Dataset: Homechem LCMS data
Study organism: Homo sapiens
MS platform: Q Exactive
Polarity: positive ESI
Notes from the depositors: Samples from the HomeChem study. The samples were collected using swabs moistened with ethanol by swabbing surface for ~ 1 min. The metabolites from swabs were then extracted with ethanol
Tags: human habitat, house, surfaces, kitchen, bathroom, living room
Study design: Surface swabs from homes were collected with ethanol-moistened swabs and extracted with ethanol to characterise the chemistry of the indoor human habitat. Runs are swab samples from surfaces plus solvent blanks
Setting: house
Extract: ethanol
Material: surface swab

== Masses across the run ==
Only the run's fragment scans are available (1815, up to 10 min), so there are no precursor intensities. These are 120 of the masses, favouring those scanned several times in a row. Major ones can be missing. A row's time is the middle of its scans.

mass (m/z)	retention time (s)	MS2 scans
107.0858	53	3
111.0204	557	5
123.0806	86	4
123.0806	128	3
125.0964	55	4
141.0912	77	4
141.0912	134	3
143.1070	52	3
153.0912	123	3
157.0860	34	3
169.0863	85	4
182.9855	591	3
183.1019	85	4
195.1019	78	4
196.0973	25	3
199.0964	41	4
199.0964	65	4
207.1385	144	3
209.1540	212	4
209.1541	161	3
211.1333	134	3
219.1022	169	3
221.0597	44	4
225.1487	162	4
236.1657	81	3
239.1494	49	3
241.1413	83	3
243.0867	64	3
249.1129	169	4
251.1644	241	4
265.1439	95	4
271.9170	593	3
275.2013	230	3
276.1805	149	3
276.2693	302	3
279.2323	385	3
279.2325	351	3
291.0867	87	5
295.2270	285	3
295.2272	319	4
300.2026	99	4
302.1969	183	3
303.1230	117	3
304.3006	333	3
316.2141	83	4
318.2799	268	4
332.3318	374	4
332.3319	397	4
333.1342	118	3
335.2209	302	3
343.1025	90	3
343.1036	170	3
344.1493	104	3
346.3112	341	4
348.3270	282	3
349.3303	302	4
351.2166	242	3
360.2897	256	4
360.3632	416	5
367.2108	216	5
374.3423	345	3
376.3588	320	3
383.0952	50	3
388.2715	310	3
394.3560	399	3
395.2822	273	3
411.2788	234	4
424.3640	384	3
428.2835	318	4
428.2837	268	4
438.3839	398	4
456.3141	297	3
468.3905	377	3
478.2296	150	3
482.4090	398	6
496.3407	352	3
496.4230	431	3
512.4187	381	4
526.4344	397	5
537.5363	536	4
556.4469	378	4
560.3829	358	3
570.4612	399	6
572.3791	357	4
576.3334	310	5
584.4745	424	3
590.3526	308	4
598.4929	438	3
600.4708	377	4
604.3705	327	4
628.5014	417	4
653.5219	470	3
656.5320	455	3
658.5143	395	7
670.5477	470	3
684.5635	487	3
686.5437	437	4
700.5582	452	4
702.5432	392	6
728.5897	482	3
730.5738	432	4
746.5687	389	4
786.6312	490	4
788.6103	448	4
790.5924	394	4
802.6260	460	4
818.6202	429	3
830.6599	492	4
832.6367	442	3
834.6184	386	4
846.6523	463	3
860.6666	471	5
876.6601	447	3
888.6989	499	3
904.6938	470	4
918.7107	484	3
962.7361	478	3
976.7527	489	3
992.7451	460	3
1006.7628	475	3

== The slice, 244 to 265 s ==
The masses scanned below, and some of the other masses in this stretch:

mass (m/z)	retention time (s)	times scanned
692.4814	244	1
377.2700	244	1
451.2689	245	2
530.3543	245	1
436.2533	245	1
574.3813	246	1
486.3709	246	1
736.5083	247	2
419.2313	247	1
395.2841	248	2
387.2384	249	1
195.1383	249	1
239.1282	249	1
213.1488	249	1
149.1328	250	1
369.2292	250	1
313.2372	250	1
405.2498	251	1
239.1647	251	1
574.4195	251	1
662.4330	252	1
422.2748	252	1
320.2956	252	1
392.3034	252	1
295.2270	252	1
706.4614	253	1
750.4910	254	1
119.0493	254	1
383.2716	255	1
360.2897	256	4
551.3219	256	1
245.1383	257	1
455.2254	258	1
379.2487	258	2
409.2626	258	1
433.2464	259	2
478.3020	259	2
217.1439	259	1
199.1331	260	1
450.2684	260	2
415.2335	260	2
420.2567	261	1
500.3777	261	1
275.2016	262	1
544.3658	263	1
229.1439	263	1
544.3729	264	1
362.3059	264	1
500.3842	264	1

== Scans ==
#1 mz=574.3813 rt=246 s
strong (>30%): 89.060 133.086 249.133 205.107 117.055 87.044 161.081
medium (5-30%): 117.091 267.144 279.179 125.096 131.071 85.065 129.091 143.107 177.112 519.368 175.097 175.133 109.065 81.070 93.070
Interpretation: Ion C26H56NO12+, likely [M+NH4]+ of C26H52O12; structure open. Confidence 0.81.
Annotated peaks: 81.070 C6H9+; 85.065 C5H9O+; 87.044 C4H7O2+; 89.060 C4H9O2+; 93.070 C7H9+; 109.065 C7H9O+; 117.055 C5H9O3+; 117.091 C6H13O2+; 125.096 C8H13O+; 129.091 C7H13O2+; 131.071 C6H11O3+; 133.086 C6H13O3+; 143.107 C8H15O2+; 161.081 C7H13O4+; 175.097 C8H15O4+; 175.133 C9H19O3+; 177.112 C8H17O4+; 205.107 C9H17O5+; 249.133 C11H21O6+; 267.144 C11H23O7+; 279.179 C13H27O6+

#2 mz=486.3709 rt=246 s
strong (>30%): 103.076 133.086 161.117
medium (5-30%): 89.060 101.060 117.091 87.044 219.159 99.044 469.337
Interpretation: Small ions: 161.117 C8H17O3+, 133.086 C6H13O3+, 117.091 C6H13O2+, 103.076 C5H11O2+, 101.060 C5H9O2+, 99.044 C5H7O2+, 89.060 C4H9O2+, 87.044 C4H7O2+. No formula scored well. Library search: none.

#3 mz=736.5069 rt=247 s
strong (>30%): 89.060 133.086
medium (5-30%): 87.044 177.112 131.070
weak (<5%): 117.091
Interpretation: Small ions: 133.086 C6H13O3+, 131.070 C6H11O3+, 89.060 C4H9O2+, 87.044 C4H7O2+. No formula scored well. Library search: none.

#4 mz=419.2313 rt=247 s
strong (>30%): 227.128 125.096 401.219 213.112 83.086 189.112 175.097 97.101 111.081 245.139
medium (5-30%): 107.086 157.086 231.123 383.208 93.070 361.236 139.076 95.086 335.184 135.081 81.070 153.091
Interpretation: Small ions: 157.086 C8H13O3+, 135.081 C9H11O+, 125.096 C8H13O+, 111.081 C7H11O+, 107.086 C8H11+, 97.101 C7H13+, 95.086 C7H11+, 93.070 C7H9+, 83.086 C6H11+, 81.070 C6H9+. Candidate ion formulas, none certain: C19H36N2O6P+, score 0.10. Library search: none.

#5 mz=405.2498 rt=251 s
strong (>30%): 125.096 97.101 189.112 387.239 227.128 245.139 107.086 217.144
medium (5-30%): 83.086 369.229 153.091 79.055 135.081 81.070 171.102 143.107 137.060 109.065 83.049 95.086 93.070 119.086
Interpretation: Best ion formula, uncertain: C20H37O8+.
Annotated peaks: 79.055 C6H7+; 81.070 C6H9+; 83.049 C5H7O+; 83.086 C6H11+; 93.070 C7H9+; 95.086 C7H11+; 97.101 C7H13+; 107.086 C8H11+; 109.065 C7H9O+; 119.086 C9H11+; 125.096 C8H13O+; 135.081 C9H11O+; 137.060 C8H9O2+; 143.107 C8H15O2+; 153.091 C9H13O2+; 171.102 C9H15O3+; 189.112 C9H17O4+; 217.144 C11H21O4+; 227.128 C12H19O4+; 245.139 C12H21O5+; 369.229 C20H33O6+ (loss of 2 H2O); 387.239 C20H35O7+ (loss of H2O)

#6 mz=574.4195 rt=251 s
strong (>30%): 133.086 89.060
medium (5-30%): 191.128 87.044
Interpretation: Ion C27H60NO11+, likely [M+NH4]+ of C27H56O11; structure open. Confidence 0.89.
Possible structures for C27H56O11 [M+NH4]+ (probability): CC(CO)OCC(C)OCC(C)OCC(C)OCC(C)OCC(C)OCC(C)OCCOCCOCCO (in silico) (14%); none of these (86%)
Annotated peaks: 87.044 C4H7O2+; 89.060 C4H9O2+; 133.086 C6H13O3+; 191.128 C9H19O4+

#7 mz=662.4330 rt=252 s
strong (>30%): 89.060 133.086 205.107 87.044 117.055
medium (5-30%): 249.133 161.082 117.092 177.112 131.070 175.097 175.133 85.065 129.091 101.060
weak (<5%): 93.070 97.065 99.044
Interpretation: Best ion formula, uncertain: C30H64NO14+. Confidence 0.73. Likely class: Carboxylic acids and derivatives.
Annotated peaks: 85.065 C5H9O+; 87.044 C4H7O2+; 89.060 C4H9O2+; 93.070 C7H9+; 97.065 C6H9O+; 99.044 C5H7O2+; 101.060 C5H9O2+; 117.055 C5H9O3+; 117.092 C6H13O2+; 129.091 C7H13O2+; 131.070 C6H11O3+; 133.086 C6H13O3+; 161.082 C7H13O4+; 175.097 C8H15O4+; 175.133 C9H19O3+; 177.112 C8H17O4+; 205.107 C9H17O5+; 249.133 C11H21O6+

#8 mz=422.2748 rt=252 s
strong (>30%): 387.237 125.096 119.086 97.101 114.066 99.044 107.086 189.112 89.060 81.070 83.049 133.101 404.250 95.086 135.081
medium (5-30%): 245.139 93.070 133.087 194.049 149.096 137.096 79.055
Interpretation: Best ion formula, uncertain: C20H40NO8+. Confidence 0.63.
Annotated peaks: 79.055 C6H7+; 81.070 C6H9+; 83.049 C5H7O+; 89.060 C4H9O2+; 93.070 C7H9+; 95.086 C7H11+; 97.101 C7H13+; 99.044 C5H7O2+; 107.086 C8H11+; 119.086 C9H11+; 125.096 C8H13O+; 133.087 C6H13O3+; 133.101 C10H13+; 135.081 C9H11O+; 137.096 C9H13O+; 149.096 C10H13O+; 189.112 C9H17O4+; 245.139 C12H21O5+; 387.237 C20H35O7+ (loss of H2O + NH3)

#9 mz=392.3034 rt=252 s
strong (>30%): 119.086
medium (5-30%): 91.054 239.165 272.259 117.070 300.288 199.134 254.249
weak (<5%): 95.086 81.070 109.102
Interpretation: Small ions: 119.086 C9H11+, 117.070 C9H9+, 91.054 C7H7+. No formula scored well. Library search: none.

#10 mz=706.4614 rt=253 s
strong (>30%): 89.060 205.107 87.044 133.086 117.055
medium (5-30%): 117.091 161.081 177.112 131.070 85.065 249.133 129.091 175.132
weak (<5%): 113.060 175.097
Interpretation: Small ions: 133.086 C6H13O3+, 131.070 C6H11O3+, 117.091 C6H13O2+, 117.055 C5H9O3+, 89.060 C4H9O2+, 87.044 C4H7O2+, 85.065 C5H9O+. Candidate ion formulas, none certain: C32H68NO15+, score 0.09. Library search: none.

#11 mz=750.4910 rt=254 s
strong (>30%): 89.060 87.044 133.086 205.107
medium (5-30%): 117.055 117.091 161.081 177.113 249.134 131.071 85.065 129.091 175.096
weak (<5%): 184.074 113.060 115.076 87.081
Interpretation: Small ions: 133.086 C6H13O3+, 131.071 C6H11O3+, 129.091 C7H13O2+, 117.091 C6H13O2+, 117.055 C5H9O3+, 89.060 C4H9O2+, 87.044 C4H7O2+, 85.065 C5H9O+. Candidate ion formulas, none certain: C38H73NO11P+, score 0.14. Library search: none.

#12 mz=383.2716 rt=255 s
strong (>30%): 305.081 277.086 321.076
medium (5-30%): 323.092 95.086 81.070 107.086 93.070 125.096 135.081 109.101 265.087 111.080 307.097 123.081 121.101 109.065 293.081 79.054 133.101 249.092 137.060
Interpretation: Best ion formula, uncertain: C24H35N2O2+. A better scan would help confirm this. Confidence 0.71.
Annotated peaks: 79.054 C6H7+; 81.070 C6H9+; 93.070 C7H9+; 95.086 C7H11+; 107.086 C8H11+; 109.065 C7H9O+; 109.101 C8H13+; 111.080 C7H11O+; 121.101 C9H13+; 123.081 C8H11O+; 125.096 C8H13O+; 133.101 C10H13+; 135.081 C9H11O+; 137.060 C8H9O2+

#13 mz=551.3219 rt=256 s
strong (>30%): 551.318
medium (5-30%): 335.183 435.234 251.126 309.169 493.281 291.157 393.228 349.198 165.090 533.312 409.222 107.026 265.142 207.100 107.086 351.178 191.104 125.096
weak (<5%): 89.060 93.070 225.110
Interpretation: Best ion formula, uncertain: C28H48NaO9+. Confidence 0.57.
Annotated peaks: 89.060 C4H9O2+; 93.070 C7H9+; 107.086 C8H11+; 125.096 C8H13O+; 165.090 C8H14NaO2+; 191.104 C10H16NaO2+; 207.100 C10H16NaO3+; 225.110 C10H18NaO4+; 251.126 C12H20NaO4+; 265.142 C13H22NaO4+; 291.157 C15H24NaO4+; 309.169 C15H26NaO5+; 335.183 C17H28NaO5+; 349.198 C18H30NaO5+; 351.178 C17H28NaO6+; 393.228 C22H33O6+; 533.312 C28H46NaO8+ (loss of H2O); 551.318 precursor

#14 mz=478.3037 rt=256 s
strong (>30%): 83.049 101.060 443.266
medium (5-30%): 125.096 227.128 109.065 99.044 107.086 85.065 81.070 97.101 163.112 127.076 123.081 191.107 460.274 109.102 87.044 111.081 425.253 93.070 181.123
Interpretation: Best ion formula, uncertain: C23H44NO9+. Confidence 0.85.
Annotated peaks: 81.070 C6H9+; 83.049 C5H7O+; 85.065 C5H9O+; 87.044 C4H7O2+; 93.070 C7H9+; 97.101 C7H13+; 99.044 C5H7O2+; 101.060 C5H9O2+; 107.086 C8H11+; 109.065 C7H9O+; 109.102 C8H13+; 111.081 C7H11O+; 123.081 C8H11O+; 125.096 C8H13O+; 127.076 C7H11O2+; 163.112 C11H15O+; 181.123 C11H17O2+; 191.107 C12H15O2+; 227.128 C12H19O4+; 425.253 C23H37O7+ (loss of 2 H2O + NH3); 443.266 C23H39O8+ (loss of H2O + NH3)

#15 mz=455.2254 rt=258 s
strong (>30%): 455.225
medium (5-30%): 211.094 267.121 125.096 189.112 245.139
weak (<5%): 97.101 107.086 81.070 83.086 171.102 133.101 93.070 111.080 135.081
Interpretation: Best ion formula, uncertain: C21H36NaO9+.
Annotated peaks: 81.070 C6H9+; 83.086 C6H11+; 93.070 C7H9+; 97.101 C7H13+; 107.086 C8H11+; 111.080 C7H11O+; 125.096 C8H13O+; 133.101 C10H13+; 135.081 C9H11O+; 171.102 C9H15O3+; 189.112 C9H17O4+; 211.094 C9H16NaO4+; 245.139 C12H21O5+; 267.121 C12H20NaO5+; 455.225 precursor

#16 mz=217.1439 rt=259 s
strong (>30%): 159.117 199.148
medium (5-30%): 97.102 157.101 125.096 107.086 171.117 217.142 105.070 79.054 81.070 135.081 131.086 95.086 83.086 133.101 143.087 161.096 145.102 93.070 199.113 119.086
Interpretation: Ion C11H21O4+, likely [M+H]+ of C11H20O4; structure open.

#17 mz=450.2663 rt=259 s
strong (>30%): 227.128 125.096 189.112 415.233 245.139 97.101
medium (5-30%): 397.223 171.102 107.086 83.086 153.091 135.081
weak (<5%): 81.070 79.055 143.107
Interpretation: Small ions: 171.102 C9H15O3+, 135.081 C9H11O+, 125.096 C8H13O+, 107.086 C8H11+, 97.101 C7H13+, 83.086 C6H11+. No formula scored well. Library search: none.

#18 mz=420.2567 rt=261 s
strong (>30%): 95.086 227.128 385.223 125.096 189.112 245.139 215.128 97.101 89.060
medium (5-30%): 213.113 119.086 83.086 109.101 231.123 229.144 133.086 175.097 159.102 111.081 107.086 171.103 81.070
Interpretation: Small ions: 133.086 C6H13O3+, 125.096 C8H13O+, 119.086 C9H11+, 111.081 C7H11O+, 109.101 C8H13+, 107.086 C8H11+, 97.101 C7H13+, 95.086 C7H11+, 89.060 C4H9O2+, 83.086 C6H11+, 81.070 C6H9+. No formula scored well. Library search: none.

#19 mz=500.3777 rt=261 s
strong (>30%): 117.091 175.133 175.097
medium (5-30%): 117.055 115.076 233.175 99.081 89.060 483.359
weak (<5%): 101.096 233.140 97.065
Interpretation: [M+NH4]+ of C24H50O9, probably PPG (8), CC(O)COC(C)COC(C)COC(C)COC(C)COC(C)COC(C)COC(C)CO. Confidence 0.75.
Possible structures for C24H50O9 [M+NH4]+ (probability): PPG (8), CC(O)COC(C)COC(C)COC(C)COC(C)COC(C)COC(C)COC(C)CO (75%); OCCCOCCCOCCCOCCCOCCCOCCCOCCCOCCCO (5%); CC(O)COC(C)COC(C)COC(C)COCC(C)OCC(C)OCC(C)OCC(C)O (4%); none of these (16%)
Annotated peaks: 89.060 C4H9O2+ from *COC(C)CO; 97.065 C6H9O+; 99.081 C6H11O+; 101.096 C6H13O+; 115.076 C6H11O2+; 117.055 C5H9O3+; 117.091 C6H13O2+; 175.097 C8H15O4+; 175.133 C9H19O3+; 233.140 C11H21O5+; 233.175 C12H25O4+

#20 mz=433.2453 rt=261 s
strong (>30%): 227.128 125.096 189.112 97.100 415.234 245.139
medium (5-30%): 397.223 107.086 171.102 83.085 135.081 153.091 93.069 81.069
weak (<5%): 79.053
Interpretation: Reads as magnesium adduct ion (MgC18H39N3O5S+). Confidence 0.54.

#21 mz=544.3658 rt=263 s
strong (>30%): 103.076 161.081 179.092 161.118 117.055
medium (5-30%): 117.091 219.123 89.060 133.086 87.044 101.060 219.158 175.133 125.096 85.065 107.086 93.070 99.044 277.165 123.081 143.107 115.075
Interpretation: Small ions: 161.118 C8H17O3+, 161.081 C7H13O4+, 133.086 C6H13O3+, 125.096 C8H13O+, 123.081 C8H11O+, 117.091 C6H13O2+, 117.055 C5H9O3+, 115.075 C6H11O2+, 107.086 C8H11+, 103.076 C5H11O2+, 101.060 C5H9O2+, 99.044 C5H7O2+, 93.070 C7H9+, 89.060 C4H9O2+, 87.044 C4H7O2+, 85.065 C5H9O+. No formula scored well. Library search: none.

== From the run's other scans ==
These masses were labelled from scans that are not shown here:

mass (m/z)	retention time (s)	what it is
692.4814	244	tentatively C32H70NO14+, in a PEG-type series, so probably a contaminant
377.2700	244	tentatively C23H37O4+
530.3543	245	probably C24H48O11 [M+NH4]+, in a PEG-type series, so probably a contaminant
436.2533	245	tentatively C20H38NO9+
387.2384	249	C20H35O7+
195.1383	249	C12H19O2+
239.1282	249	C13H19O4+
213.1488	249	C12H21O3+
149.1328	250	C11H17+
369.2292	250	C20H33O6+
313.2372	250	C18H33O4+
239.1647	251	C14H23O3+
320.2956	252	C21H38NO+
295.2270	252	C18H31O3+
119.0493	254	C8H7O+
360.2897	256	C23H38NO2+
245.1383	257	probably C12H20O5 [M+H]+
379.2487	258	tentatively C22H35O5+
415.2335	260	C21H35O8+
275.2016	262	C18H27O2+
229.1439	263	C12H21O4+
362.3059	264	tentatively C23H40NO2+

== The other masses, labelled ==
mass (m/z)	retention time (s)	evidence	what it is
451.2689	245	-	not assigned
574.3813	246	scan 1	probably C26H52O12 [M+NH4]+, in a PEG-type series, so probably a contaminant
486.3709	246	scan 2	not assigned
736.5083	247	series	probably a PEG-type polymer or detergent, one of a series 44.026 Da apart in neutral mass
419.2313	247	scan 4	not assigned
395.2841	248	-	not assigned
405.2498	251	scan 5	tentatively C20H37O8+
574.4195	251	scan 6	probably C27H56O11 [M+NH4]+
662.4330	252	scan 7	tentatively C30H64NO14+, in a PEG-type series, so probably a contaminant
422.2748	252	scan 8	tentatively C20H40NO8+
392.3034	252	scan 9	not assigned
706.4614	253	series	probably a PEG-type polymer or detergent, one of a series 44.026 Da apart in neutral mass
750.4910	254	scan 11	not assigned
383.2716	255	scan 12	tentatively C24H35N2O2+
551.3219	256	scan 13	tentatively C28H48NaO9+
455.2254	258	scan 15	tentatively C21H36NaO9+
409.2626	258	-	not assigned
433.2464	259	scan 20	probably a magnesium adduct ion
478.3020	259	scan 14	tentatively C23H44NO9+
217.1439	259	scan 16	probably C11H20O4 [M+H]+
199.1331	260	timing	probably [M+H-H2O]+ of the molecule that gives 217.1439 (C11H20O4)
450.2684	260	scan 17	not assigned
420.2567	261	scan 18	not assigned
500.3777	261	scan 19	likely PPG (8), C24H50O9 [M+NH4]+, usually a lab contaminant
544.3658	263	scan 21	not assigned
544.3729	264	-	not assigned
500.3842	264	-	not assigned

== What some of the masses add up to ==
- At 259 s, 2 masses probably come from one molecule, C11H20O4: 217.1439 [M+H]+ and 199.1331 [M+H-H2O]+.